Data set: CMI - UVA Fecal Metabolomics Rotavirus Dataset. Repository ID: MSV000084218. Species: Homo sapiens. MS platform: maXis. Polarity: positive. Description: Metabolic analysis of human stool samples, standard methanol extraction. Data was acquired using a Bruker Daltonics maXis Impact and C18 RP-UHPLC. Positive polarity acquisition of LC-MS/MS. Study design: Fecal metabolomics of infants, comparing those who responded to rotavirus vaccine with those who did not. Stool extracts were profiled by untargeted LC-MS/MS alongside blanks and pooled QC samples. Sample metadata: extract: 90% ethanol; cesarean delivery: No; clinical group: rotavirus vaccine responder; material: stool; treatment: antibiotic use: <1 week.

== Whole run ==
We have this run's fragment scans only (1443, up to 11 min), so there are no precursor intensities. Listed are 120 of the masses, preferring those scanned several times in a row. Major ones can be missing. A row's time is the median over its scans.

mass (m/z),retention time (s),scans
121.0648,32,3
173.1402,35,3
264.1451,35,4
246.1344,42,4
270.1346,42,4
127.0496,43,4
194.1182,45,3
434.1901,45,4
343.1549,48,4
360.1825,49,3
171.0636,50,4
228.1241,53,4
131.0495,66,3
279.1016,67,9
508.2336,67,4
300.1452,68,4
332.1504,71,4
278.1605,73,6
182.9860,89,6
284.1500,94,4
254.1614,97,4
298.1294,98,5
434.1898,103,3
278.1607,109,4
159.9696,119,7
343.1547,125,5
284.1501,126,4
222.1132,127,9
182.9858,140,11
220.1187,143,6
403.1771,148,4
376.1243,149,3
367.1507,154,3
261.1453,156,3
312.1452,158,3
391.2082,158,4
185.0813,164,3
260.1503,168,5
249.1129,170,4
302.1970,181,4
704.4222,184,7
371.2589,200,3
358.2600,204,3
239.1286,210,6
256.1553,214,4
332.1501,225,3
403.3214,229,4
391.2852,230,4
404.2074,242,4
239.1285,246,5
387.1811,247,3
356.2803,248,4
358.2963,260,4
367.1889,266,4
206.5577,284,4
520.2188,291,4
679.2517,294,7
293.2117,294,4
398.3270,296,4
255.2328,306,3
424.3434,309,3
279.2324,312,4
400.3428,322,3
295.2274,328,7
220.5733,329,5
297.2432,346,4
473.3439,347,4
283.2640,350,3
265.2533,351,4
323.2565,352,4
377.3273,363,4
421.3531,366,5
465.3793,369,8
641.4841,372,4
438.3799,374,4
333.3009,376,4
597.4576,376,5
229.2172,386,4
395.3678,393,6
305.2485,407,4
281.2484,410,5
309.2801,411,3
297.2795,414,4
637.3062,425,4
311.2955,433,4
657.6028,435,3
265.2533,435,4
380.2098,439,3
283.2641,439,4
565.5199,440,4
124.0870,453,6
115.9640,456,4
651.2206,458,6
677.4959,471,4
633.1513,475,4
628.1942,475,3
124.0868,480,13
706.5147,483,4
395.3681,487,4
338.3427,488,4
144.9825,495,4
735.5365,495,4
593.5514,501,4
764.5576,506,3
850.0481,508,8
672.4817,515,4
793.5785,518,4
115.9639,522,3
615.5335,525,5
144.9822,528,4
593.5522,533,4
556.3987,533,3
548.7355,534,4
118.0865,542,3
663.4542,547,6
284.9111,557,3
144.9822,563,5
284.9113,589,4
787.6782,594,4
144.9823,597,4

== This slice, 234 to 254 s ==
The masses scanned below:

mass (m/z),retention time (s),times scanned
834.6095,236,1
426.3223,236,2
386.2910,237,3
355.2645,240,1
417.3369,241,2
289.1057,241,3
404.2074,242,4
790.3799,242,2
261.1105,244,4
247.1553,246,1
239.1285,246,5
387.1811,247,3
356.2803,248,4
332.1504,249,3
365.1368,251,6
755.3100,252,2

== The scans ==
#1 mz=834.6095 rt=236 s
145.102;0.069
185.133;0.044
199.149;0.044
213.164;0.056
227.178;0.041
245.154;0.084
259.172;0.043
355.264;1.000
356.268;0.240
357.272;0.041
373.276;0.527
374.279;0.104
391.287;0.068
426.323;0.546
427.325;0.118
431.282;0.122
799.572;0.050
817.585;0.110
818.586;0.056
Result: Composition C48H84NO10+; not identified further. Estimated probability 0.97. Likely class: Steroids and steroid derivatives.
Assigned peaks: m/z 145.102 C11H13+; m/z 185.133 C14H17+; m/z 199.149 C15H19+; m/z 213.164 C16H21+; m/z 245.154 C16H21O2+; m/z 355.264 C24H35O2+; m/z 373.276 C27H35N+•; m/z 426.323 C24H44NO5+; m/z 431.282 C29H37NO2+•; m/z 799.572 C48H79O9+ (H2O + NH3 lost); m/z 817.585 C48H81O10+ (NH3 lost)

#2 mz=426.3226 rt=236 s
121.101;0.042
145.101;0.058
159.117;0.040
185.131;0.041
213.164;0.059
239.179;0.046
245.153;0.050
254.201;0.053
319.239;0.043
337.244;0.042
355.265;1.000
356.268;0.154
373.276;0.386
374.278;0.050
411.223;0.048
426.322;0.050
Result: Tentative composition C24H44NO5+. Another ion of the same compound would help confirm this.

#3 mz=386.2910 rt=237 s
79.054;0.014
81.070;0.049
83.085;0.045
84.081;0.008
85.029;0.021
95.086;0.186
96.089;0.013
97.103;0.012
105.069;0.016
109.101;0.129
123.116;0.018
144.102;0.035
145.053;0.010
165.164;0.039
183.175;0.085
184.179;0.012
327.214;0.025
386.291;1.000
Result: Likely formula C21H39NO5 ([M+H]+, ion C21H40NO5+). Estimated probability 0.84.
Assigned peaks: m/z 79.054 C6H7+; m/z 81.070 C6H9+; m/z 83.085 C6H11+; m/z 84.081 C5H10N+; m/z 85.029 C4H5O2+; m/z 95.086 C7H11+; m/z 109.101 C8H13+; m/z 123.116 C9H15+; m/z 144.102 C7H14NO2+; m/z 165.164 C12H21+; m/z 183.175 C12H23O+; m/z 386.291 C21H40NO5+ (precursor)

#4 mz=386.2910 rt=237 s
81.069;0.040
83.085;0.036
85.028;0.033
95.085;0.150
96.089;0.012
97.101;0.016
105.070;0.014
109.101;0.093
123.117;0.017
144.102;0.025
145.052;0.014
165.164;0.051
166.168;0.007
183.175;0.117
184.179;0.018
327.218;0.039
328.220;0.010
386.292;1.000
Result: Likely formula C21H39NO5 ([M+H]+, ion C21H40NO5+). Estimated probability 0.84.
Assigned peaks: m/z 81.069 C6H9+; m/z 83.085 C6H11+; m/z 85.028 C4H5O2+; m/z 95.085 C7H11+; m/z 97.101 C7H13+; m/z 105.070 C8H9+; m/z 109.101 C8H13+; m/z 123.117 C9H15+; m/z 144.102 C7H14NO2+; m/z 165.164 C12H21+; m/z 183.175 C12H23O+; m/z 386.292 C21H40NO5+ (precursor)

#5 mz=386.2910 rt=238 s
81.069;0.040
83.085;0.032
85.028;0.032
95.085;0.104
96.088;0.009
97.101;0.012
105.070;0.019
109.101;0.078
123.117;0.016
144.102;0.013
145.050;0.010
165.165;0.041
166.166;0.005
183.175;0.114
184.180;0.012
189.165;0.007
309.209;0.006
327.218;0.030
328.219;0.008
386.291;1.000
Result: Likely formula C21H39NO5 ([M+H]+, ion C21H40NO5+). Estimated probability 0.84.
Assigned peaks: m/z 81.069 C6H9+; m/z 83.085 C6H11+; m/z 85.028 C4H5O2+; m/z 95.085 C7H11+; m/z 97.101 C7H13+; m/z 105.070 C8H9+; m/z 109.101 C8H13+; m/z 123.117 C9H15+; m/z 144.102 C7H14NO2+; m/z 145.050 C6H9O4+; m/z 183.175 C12H23O+; m/z 327.218 C18H31O5+ (C3H9N lost); m/z 386.291 C21H40NO5+ (precursor)

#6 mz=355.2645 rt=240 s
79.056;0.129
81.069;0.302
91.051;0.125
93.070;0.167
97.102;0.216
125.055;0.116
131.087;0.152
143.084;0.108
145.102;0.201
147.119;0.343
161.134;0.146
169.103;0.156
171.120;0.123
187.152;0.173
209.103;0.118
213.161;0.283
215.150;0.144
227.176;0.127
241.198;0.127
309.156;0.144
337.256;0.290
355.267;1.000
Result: Low-mass fragments fit 145.102 C11H13+, 93.070 C7H9+.

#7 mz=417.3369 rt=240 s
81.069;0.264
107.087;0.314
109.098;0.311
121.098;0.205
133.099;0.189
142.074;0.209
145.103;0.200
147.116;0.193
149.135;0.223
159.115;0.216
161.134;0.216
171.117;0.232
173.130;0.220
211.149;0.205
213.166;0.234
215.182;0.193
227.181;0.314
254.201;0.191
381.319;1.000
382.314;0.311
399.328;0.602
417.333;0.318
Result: Composition C27H45O3+; not identified further.

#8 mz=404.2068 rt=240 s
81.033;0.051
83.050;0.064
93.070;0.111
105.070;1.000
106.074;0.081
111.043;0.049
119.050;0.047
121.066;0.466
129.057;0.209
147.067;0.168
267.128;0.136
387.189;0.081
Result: Composition C22H30NO6+; not identified further. This scan alone may not settle the call. Estimated probability 0.92.
Assigned peaks: m/z 81.033 C5H5O+; m/z 83.050 C5H7O+; m/z 93.070 C7H9+; m/z 105.070 C8H9+; m/z 119.050 C8H7O+; m/z 121.066 C8H9O+

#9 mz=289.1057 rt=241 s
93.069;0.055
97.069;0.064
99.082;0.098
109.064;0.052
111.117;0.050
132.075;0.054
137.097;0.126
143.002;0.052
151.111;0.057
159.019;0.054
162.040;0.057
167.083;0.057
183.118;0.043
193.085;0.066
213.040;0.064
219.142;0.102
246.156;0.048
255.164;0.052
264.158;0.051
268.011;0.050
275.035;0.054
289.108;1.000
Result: Low-mass fragments fit 137.097 C9H13O+, 111.117 C8H15+.

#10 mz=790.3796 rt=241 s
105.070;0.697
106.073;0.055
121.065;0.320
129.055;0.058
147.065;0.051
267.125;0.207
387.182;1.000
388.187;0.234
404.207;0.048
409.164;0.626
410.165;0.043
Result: Low-mass fragments fit 147.065 C6H11O4+, 129.055 C6H9O3+, 121.065 C8H9O+, 105.070 C8H9+.

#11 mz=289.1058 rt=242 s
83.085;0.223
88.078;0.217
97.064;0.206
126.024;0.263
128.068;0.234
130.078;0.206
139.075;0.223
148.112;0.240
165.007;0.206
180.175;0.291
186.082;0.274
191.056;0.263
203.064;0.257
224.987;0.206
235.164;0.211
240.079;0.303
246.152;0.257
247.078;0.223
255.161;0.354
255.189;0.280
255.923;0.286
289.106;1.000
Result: Tentative composition C14H18NaO5+. Another ion of the same compound would help confirm this. Much of the strong signal is not assigned to this ion.

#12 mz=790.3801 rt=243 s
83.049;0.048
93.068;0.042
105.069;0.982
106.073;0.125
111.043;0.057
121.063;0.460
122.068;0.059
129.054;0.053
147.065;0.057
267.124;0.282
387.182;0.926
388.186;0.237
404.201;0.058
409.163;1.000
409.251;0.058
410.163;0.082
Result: Tentative composition C44H56NO12+. Another ion of the same compound would help confirm this. Estimated probability 0.67.
Assigned peaks: m/z 83.049 C5H7O+; m/z 105.069 C8H9+; m/z 111.043 C6H7O2+; m/z 147.065 C6H11O4+; m/z 267.124 C14H19O5+; m/z 387.182 C22H27O6+; m/z 404.201 C29H26NO+

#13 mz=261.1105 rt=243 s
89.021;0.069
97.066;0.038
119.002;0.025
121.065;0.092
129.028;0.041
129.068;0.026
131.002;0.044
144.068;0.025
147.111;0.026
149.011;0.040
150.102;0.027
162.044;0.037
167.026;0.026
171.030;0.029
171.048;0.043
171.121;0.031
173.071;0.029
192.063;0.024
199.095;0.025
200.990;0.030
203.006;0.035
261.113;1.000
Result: Losses from the precursor: C5H8O4 to 129.068. Low-mass fragments fit 150.102 C8H12N3+, 121.065 C8H9O+.

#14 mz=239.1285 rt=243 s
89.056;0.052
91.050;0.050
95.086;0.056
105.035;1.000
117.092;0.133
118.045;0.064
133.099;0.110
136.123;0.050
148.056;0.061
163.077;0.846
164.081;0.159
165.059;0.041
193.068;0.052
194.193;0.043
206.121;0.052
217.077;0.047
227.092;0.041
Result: Composition C13H19O4+; not identified further. This scan alone may not settle the call.

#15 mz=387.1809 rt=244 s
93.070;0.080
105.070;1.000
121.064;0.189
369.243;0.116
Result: Likely formula C22H26O6 ([M+H]+, ion C22H27O6+). This scan alone may not settle the call. Estimated probability 0.77.
Possible structures for C22H26O6 [M+H]+ (probability): Cc1ccc(C2OC3COC(c4ccc(C)cc4)OC3C(C(O)CO)O2)cc1 0.28; Cc1cccc(C2OC3COC(c4cccc(C)c4)OC3C(C(O)CO)O2)c1 0.07; Cc1ccc(C2OC3COC(c4ccccc4C)OC3C(C(O)CO)O2)cc1 0.04; Cc1ccccc1C1OC2COC(c3ccccc3C)OC2C(C(O)CO)O1 0.03; not listed 0.58
Assigned peaks: m/z 93.070 C7H9+; m/z 105.070 C8H9+; m/z 121.064 C8H9O+

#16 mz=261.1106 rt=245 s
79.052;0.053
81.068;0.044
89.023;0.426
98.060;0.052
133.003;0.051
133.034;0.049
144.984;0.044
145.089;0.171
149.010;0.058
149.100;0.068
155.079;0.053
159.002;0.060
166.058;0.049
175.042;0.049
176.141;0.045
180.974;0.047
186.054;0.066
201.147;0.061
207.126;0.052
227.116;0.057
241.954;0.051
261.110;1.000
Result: Tentative composition C13H18NaO4+. This scan alone may not settle the call.

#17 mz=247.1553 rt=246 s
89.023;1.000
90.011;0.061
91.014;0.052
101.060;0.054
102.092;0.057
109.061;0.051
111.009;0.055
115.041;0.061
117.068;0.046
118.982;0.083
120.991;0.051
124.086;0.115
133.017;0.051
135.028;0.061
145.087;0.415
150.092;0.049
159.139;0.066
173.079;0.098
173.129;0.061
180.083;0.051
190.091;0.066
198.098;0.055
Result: Likely formula C12H22O5 ([M+H]+, ion C12H23O5+). This scan alone may not settle the call. Estimated probability 0.90.
Possible structures for C12H22O5 [M+H]+ (probability): dibutyl (s)-malate, CCCCOC(=O)CC(O)C(=O)OCCCC 0.17; butyl 2-(2-butoxy-2-oxoethoxy)acetate, CCCCOC(=O)COCC(=O)OCCCC 0.05; not listed 0.78
Assigned peaks: m/z 89.023 C3H5O3+; m/z 101.060 C5H9O2+; m/z 135.028 C4H7O5+; m/z 145.087 C7H13O3+; m/z 159.139 C9H19O2+ (C3H4O3 lost)

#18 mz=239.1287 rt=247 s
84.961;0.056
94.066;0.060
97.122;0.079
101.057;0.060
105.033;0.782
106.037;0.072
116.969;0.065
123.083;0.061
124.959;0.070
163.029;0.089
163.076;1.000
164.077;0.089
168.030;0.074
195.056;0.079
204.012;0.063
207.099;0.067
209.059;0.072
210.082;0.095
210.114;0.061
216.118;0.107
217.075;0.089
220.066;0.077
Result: Likely formula C13H18O4 ([M+H]+, ion C13H19O4+). Estimated probability 0.80. Likely class: Benzene and substituted derivatives.
Possible structures for C13H18O4 [M+H]+ (probability): 1-(2-hydroxypropoxy)propan-2-yl benzoate, CC(O)COCC(C)OC(=O)c1ccccc1 0.14; not listed 0.86
Assigned peaks: m/z 105.033 C7H5O+; m/z 163.076 C10H11O2+ (C3H8O2 lost)

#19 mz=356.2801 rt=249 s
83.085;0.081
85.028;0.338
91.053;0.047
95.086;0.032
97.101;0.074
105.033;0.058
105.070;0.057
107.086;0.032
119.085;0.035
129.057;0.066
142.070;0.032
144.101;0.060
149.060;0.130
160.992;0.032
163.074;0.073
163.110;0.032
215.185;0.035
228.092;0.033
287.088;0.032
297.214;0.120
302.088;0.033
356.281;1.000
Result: Likely formula C20H37NO4 ([M+H]+, ion C20H38NO4+). Estimated probability 0.76.
Assigned peaks: m/z 83.085 C6H11+; m/z 85.028 C4H5O2+; m/z 95.086 C7H11+; m/z 97.101 C7H13+; m/z 105.033 C7H5O+; m/z 105.070 C8H9+; m/z 107.086 C8H11+; m/z 119.085 C9H11+; m/z 129.057 C9H7N+•; m/z 144.101 C7H14NO2+; m/z 149.060 C9H9O2+; m/z 356.281 C20H38NO4+ (precursor)

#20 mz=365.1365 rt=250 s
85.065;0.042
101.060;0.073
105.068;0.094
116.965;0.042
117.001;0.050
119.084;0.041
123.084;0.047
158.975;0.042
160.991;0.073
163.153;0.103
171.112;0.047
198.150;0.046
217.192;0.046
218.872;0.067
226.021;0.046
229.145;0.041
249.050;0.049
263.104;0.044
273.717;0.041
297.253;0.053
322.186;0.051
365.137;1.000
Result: Tentative composition C20H22NaO5+. This scan alone may not settle the call.

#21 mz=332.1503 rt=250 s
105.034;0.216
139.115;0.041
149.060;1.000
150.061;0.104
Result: Composition C18H22NO5+; not identified further. This scan alone may not settle the call. Estimated probability 0.93.
Assigned peaks: m/z 105.034 C7H5O+; m/z 149.060 C9H9O2+

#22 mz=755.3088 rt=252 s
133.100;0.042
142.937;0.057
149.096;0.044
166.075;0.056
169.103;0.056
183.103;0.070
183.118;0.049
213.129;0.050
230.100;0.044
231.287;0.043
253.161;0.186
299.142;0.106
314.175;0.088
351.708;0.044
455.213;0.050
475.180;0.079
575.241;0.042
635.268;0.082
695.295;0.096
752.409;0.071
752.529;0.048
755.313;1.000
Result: Low-mass fragments fit 149.096 C10H13O+.

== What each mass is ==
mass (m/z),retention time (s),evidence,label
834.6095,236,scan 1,C48H84NO10+
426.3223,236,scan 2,tentatively C24H44NO5+
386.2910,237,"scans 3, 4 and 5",probably C21H39NO5 [M+H]+
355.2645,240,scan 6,not assigned
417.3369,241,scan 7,probably C27H45O3+
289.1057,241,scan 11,tentatively C14H18NaO5+ (the spectrum may be mixed)
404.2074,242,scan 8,probably C22H30NO6+
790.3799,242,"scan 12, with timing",probably [2M+NH4]+ of the molecule that gives 387.1811 (C22H26O6)
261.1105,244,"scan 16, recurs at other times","tentatively C13H18NaO4+ (perhaps background, or a peak's tail)"
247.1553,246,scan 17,probably C12H22O5 [M+H]+
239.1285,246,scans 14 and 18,probably C13H18O4 [M+H]+
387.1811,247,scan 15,probably C22H26O6 [M+H]+
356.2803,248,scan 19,probably C20H37NO4 [M+H]+
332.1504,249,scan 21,probably C18H22NO5+
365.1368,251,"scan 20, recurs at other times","tentatively C20H22NaO5+ (perhaps background, or a peak's tail)"
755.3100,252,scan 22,not assigned

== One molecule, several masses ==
- At 247 s, 2 masses probably come from one molecule, C22H26O6: 387.1811 [M+H]+ and 790.3799 [2M+NH4]+.